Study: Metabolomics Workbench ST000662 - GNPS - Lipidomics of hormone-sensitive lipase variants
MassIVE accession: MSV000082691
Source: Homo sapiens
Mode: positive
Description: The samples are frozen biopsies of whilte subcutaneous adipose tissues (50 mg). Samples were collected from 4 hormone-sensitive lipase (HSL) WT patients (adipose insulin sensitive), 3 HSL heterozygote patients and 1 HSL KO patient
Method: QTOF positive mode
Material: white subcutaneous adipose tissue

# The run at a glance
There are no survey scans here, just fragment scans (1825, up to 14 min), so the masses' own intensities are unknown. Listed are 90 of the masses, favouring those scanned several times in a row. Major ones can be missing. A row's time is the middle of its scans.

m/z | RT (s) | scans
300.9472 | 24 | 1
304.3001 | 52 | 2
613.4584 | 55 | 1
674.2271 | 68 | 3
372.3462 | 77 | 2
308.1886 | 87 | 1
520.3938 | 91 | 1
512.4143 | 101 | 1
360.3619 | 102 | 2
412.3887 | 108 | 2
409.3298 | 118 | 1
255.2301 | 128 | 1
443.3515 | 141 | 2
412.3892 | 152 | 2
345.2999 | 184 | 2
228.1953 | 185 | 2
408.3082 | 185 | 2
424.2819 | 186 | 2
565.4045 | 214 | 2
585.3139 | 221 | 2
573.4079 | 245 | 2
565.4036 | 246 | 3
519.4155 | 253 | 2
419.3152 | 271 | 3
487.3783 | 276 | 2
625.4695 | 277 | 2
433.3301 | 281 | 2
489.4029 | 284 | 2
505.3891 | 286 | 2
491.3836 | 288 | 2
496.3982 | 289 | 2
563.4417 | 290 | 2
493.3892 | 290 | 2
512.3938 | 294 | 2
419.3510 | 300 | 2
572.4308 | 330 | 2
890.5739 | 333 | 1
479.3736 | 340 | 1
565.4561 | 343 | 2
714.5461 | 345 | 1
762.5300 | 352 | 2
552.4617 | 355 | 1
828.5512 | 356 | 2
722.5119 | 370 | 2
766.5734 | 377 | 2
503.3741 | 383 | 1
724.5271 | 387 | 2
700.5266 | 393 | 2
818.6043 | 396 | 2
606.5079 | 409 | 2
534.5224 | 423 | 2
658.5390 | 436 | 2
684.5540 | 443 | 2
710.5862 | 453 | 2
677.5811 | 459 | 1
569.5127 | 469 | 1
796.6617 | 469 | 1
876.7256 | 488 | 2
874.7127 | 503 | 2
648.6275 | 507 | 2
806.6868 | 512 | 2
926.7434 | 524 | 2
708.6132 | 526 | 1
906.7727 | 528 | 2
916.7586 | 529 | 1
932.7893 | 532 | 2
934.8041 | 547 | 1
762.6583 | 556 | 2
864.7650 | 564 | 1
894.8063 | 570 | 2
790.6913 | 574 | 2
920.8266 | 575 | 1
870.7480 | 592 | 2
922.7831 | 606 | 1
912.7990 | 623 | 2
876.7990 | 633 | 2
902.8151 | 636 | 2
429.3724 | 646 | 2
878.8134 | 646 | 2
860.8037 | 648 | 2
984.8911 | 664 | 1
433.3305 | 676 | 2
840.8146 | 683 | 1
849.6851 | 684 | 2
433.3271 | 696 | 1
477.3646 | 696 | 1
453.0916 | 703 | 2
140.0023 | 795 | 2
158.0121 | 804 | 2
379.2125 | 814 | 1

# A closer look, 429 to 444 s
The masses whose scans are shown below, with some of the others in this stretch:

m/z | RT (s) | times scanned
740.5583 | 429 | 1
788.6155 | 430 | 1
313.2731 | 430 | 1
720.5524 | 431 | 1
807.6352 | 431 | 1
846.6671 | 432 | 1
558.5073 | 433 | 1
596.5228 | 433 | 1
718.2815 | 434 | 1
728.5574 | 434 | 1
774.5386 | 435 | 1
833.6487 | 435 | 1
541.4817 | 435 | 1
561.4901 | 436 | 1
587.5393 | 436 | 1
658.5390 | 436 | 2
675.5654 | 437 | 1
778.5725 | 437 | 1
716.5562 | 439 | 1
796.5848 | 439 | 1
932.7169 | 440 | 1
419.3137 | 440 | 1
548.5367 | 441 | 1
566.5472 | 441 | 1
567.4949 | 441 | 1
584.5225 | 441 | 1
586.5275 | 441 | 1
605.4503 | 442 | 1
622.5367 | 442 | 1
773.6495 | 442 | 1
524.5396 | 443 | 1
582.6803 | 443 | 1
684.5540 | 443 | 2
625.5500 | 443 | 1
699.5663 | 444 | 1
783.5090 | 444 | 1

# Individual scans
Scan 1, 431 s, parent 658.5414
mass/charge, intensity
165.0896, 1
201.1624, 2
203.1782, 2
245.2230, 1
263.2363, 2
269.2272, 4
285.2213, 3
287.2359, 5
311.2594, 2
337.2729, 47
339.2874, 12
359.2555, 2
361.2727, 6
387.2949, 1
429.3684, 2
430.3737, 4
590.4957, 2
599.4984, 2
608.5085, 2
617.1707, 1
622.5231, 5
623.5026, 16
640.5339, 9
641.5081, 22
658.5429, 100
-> Fragments are those of a diacylglycerol. Mass fits DG 18:2_20:4, C41H68O5, as [M+NH4]+.
Peaks:
- 269.2272 = C20H29+
- 285.2213 = C20H29O+
- 287.2359 = C20H31O+
- 337.2729 = C21H37O3+
- 361.2727 = C23H37O3+
- 590.4957 = C40H64NO2+
- 608.5085 = C40H66NO3+
- 622.5231 = C41H68NO3+ (loss of 2 H2O)
- 623.5026 = C41H67O4+ (loss of H2O + NH3)
- 640.5339 = C41H70NO4+ (loss of H2O)
- 658.5429 = C41H72NO5+ precursor

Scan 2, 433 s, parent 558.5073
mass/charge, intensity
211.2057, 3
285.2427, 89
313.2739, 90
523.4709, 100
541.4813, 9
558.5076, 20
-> diacylglycerol; DG 14:0_16:0; C33H64O5; [M+NH4]+.
Peaks:
- 285.2427 = C17H33O3+
- 313.2739 = C19H37O3+
- 523.4709 = C33H63O4+ (loss of H2O + NH3)
- 541.4813 = C33H65O5+ (loss of NH3)
- 558.5076 = C33H68NO5+ precursor

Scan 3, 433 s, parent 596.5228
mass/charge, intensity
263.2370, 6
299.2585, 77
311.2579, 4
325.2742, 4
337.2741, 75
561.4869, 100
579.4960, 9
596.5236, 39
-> The fragments point to diacylglycerol: DG 15:0_18:2, C36H66O5, [M+NH4]+.
Peaks:
- 263.2370 = C18H31O+
- 299.2585 = C18H35O3+
- 311.2579 = C19H35O3+
- 325.2742 = C20H37O3+
- 337.2741 = C21H37O3+
- 561.4869 = C36H65O4+ (loss of H2O + NH3)
- 579.4960 = C36H67O5+ (loss of NH3)
- 596.5236 = C36H70NO5+ precursor

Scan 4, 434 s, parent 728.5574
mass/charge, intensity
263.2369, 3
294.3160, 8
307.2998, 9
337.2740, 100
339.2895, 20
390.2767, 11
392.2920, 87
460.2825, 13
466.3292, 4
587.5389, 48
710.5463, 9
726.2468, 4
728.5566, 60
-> Tentatively the lipid PE O-36:3 (C41H78NO7P, [M+H]+). Estimated probability 0.52.
Peaks:
- 294.3160 = C20H40N+
- 307.2998 = C21H39O+
- 337.2740 = C21H37O3+
- 339.2895 = C21H39O3+
- 390.2767 = C20H41NO4P+
- 392.2920 = C20H43NO4P+
- 460.2825 = C23H43NO6P+
- 466.3292 = C23H49NO6P+
- 587.5389 = C39H71O3+
- 710.5463 = C41H77NO6P+ (loss of H2O)
- 728.5566 = C41H79NO7P+ precursor

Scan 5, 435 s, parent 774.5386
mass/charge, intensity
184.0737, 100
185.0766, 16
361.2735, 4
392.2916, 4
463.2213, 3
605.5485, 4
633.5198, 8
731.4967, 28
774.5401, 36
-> Composition C43H78NNaO7P+; not identified further. Estimated probability 0.97. Likely class: Glycerophospholipids. This ion alone may not settle the call.
Peaks:
- 633.5198 = C41H70NaO3+
- 731.4967 = C41H73NaO7P+ (loss of C2H5N)
- 774.5401 = C43H78NNaO7P+ precursor

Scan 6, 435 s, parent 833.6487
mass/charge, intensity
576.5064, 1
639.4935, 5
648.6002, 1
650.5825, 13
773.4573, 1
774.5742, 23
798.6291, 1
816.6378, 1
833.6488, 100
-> Lipid SM 42:3;O2 (C47H91N2O6P, [M+Na]+); chains and positions are not fixed. Estimated probability 0.94.
Peaks:
- 774.5742 = C44H82NNaO6P+ (loss of C3H9N)
- 833.6488 = C47H91N2NaO6P+ precursor

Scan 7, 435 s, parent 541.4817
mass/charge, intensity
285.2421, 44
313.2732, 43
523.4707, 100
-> Comes out with scan 2, and the two masses fit one molecule, C33H64O5, as [M+NH4]+ there and [M+H]+ here. That would make the ion C33H65O5+.
Peaks:
- 285.2421 = C17H33O3+
- 313.2732 = C19H37O3+
- 523.4707 = C33H63O4+ (loss of H2O)

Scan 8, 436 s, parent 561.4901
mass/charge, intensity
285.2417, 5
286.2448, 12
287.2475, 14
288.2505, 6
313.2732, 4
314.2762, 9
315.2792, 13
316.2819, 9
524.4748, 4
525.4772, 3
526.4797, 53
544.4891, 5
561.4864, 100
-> Best ion formula, uncertain: C36H65O4+.

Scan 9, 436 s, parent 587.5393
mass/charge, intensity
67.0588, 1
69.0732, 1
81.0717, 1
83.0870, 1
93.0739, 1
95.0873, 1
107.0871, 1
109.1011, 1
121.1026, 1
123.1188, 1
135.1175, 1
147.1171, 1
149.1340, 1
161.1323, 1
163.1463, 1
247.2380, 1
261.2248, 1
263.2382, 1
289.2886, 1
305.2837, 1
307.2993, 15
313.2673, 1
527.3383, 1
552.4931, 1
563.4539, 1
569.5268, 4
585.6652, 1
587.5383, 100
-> Ranked ion formulas (unconfirmed): C39H71O3+ 0.95. Top candidate: [M+H]+ of C39H70O3. Assuming C39H71O3+: peaks explained: 569.5268 C39H69O2+, 307.2993 C21H39O+, 305.2837 C21H37O+, 289.2886 C21H37+, 263.2382 C18H31O+, 161.1323 C12H17+, 135.1175 C10H15+, 109.1011 C8H13+.

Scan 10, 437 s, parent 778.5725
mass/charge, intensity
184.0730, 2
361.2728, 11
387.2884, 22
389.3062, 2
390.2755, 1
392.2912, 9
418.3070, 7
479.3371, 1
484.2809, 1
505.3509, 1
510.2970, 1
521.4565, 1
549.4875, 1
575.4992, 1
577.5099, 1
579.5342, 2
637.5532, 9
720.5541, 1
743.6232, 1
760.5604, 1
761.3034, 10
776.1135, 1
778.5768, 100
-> Composition C45H81NO7P+; not identified further. Estimated probability 1.00. Likely class: Glycerophospholipids.
Peaks:
- 184.0730 = C5H15NO4P+
- 361.2728 = C23H37O3+
- 387.2884 = C25H39O3+
- 389.3062 = C25H41O3+
- 390.2755 = C20H41NO4P+
- 392.2912 = C20H43NO4P+
- 418.3070 = C22H45NO4P+
- 484.2809 = C25H43NO6P+
- 510.2970 = C27H45NO6P+
- 521.4565 = C33H61O4+
- 579.5342 = C37H71O4+
- 760.5604 = C45H79NO6P+ (loss of H2O)
- 778.5768 = C45H81NO7P+ precursor

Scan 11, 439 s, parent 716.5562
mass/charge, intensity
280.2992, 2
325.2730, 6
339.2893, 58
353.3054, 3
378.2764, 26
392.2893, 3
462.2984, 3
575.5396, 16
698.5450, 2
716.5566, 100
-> Likely formula C40H78NO7P ([M+H]+, ion C40H79NO7P+). Estimated probability 1.00. Likely class: Glycerophospholipids.
Peaks:
- 325.2730 = C20H37O3+
- 339.2893 = C21H39O3+
- 353.3054 = C22H41O3+
- 378.2764 = C19H41NO4P+
- 462.2984 = C23H45NO6P+
- 575.5396 = C38H71O3+
- 716.5566 = C40H79NO7P+ precursor

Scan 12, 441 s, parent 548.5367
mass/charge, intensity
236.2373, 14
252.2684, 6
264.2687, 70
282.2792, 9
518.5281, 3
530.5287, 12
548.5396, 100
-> Composition C36H70NO2+; not identified further. Estimated probability 1.00. Likely class: Sphingolipids.
Peaks:
- 236.2373 = C16H30N+
- 252.2684 = C17H34N+
- 264.2687 = C18H34N+
- 282.2792 = C18H36NO+
- 518.5281 = C35H68NO+ (loss of CH2O)
- 530.5287 = C36H68NO+ (loss of H2O)
- 548.5396 = C36H70NO2+ precursor

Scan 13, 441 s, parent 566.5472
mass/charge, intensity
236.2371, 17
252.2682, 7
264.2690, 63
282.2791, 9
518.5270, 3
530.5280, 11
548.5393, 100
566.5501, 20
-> Cer 18:1;O2/18:0, C36H71NO3, [M+H]+; ceramide by its class-specific fragments. Double-bond positions are not determined.
Peaks:
- 236.2371 = C16H30N+
- 252.2682 = C17H34N+
- 264.2690 = C18H34N+
- 282.2791 = C18H36NO+
- 530.5280 = C36H68NO+ (loss of 2 H2O)
- 548.5393 = C36H70NO2+ (loss of H2O)
- 566.5501 = C36H72NO3+ precursor

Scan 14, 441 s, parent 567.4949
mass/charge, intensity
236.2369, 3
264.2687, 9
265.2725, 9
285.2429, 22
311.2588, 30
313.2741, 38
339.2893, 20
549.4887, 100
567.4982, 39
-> Likely formula C35H66O5 ([M+H]+, ion C35H67O5+). Estimated probability 0.97. Likely class: Glycerolipids.
Peaks:
- 285.2429 = C17H33O3+
- 311.2588 = C19H35O3+
- 313.2741 = C19H37O3+
- 339.2893 = C21H39O3+
- 549.4887 = C35H65O4+ (loss of H2O)
- 567.4982 = C35H67O5+ precursor

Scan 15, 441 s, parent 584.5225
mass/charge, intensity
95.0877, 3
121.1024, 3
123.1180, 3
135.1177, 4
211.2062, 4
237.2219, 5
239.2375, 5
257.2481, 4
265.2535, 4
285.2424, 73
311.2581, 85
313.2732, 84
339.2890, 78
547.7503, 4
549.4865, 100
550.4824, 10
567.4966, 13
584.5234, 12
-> Elutes with scan 14, and the two masses fit one molecule, C35H66O5, as [M+H]+ there and [M+NH4]+ here. [M+NH4]+ of DG 32:1, C35H66O5 (rule-based lipid annotation). Sum composition; the individual chains are not resolved.
Peaks:
- 237.2219 = C16H29O+
- 239.2375 = C16H31O+
- 285.2424 = C17H33O3+
- 311.2581 = C19H35O3+
- 313.2732 = C19H37O3+
- 339.2890 = C21H39O3+
- 549.4865 = C35H65O4+ (loss of H2O + NH3)
- 550.4824 = C34H64NO4+
- 567.4966 = C35H67O5+ (loss of NH3)
- 584.5234 = C35H70NO5+ precursor

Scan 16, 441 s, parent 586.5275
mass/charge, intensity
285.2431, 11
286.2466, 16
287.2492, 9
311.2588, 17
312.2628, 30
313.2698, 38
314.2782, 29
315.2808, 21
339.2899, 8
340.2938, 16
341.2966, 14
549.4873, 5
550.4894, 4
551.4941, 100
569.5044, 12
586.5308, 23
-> Mass differences fit NH3 to 569.5044, H2O + NH3 to 551.4941.

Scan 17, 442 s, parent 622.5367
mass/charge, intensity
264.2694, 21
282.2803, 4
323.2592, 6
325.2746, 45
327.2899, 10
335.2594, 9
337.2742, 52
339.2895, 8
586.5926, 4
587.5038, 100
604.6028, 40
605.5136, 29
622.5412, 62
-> Composition C38H72NO5+; not identified further. Estimated probability 1.00. Likely class: Glycerolipids.
Peaks:
- 264.2694 = C18H34N+
- 323.2592 = C20H35O3+
- 325.2746 = C20H37O3+
- 327.2899 = C20H39O3+
- 335.2594 = C21H35O3+
- 337.2742 = C21H37O3+
- 339.2895 = C21H39O3+
- 587.5038 = C38H67O4+ (loss of H2O + NH3)
- 605.5136 = C38H69O5+ (loss of NH3)
- 622.5412 = C38H72NO5+ precursor

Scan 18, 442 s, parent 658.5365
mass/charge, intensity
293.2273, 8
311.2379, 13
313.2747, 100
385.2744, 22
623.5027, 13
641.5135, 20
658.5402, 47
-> Lipid: DG 16:0_22:6 (C41H68O5, [M+NH4]+).
Peaks:
- 293.2273 = C22H29+
- 311.2379 = C22H31O+
- 313.2747 = C19H37O3+
- 385.2744 = C25H37O3+
- 623.5027 = C41H67O4+ (loss of H2O + NH3)
- 641.5135 = C41H69O5+ (loss of NH3)
- 658.5402 = C41H72NO5+ precursor

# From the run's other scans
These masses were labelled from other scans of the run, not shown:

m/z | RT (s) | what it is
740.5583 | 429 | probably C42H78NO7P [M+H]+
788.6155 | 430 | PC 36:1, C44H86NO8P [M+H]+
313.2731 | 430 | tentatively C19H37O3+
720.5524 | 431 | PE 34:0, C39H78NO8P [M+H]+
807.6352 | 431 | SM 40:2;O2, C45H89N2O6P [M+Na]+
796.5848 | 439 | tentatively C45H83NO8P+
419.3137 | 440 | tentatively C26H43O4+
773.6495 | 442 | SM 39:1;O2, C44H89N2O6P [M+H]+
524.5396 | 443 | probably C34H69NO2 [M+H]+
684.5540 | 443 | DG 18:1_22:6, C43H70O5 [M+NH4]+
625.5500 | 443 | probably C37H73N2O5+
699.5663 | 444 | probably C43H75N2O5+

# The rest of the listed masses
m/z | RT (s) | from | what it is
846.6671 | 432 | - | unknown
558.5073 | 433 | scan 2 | DG 14:0_16:0, C33H64O5 [M+NH4]+
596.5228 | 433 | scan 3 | DG 15:0_18:2, C36H66O5 [M+NH4]+
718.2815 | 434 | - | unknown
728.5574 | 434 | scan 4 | tentatively PE O-36:3, C41H78NO7P [M+H]+
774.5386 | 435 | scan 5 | probably C43H78NNaO7P+
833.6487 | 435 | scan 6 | SM 42:3;O2, C47H91N2O6P [M+Na]+
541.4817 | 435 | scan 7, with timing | probably [M+H]+ of the molecule that gives 558.5073 (DG 14:0_16:0)
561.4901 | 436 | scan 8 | tentatively C36H65O4+
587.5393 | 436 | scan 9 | unknown
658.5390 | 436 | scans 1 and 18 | DG 18:2_20:4, C41H68O5 [M+NH4]+
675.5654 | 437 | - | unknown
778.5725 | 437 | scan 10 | C45H81NO7P+
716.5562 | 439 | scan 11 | probably C40H78NO7P [M+H]+
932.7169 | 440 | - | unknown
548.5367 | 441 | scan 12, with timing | probably [M+H-H2O]+ of the molecule that gives 566.5472 (Cer 18:1;O2/18:0)
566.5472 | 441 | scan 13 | Cer 18:1;O2/18:0, C36H71NO3 [M+H]+
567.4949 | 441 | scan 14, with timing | probably [M+H]+ of the molecule that gives 584.5225 (DG 32:1)
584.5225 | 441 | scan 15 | DG 32:1, C35H66O5 [M+NH4]+
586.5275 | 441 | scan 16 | unknown
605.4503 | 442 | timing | probably [M+K]+ of the molecule that gives 584.5225 (DG 32:1)
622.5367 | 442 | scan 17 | C38H72NO5+
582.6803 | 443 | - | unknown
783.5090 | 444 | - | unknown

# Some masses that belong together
- At 433 s, 2 masses probably come from one molecule, DG 14:0_16:0 (C33H64O5): 558.5073 [M+NH4]+ and 541.4817 [M+H]+.
- At 441 s, 2 masses probably come from one molecule, Cer 18:1;O2/18:0 (C36H71NO3): 566.5472 [M+H]+ and 548.5367 [M+H-H2O]+.
- At 441 s, 3 masses probably come from one molecule, DG 32:1 (C35H66O5): 584.5225 [M+NH4]+, 567.4949 [M+H]+ and 605.4503 [M+K]+.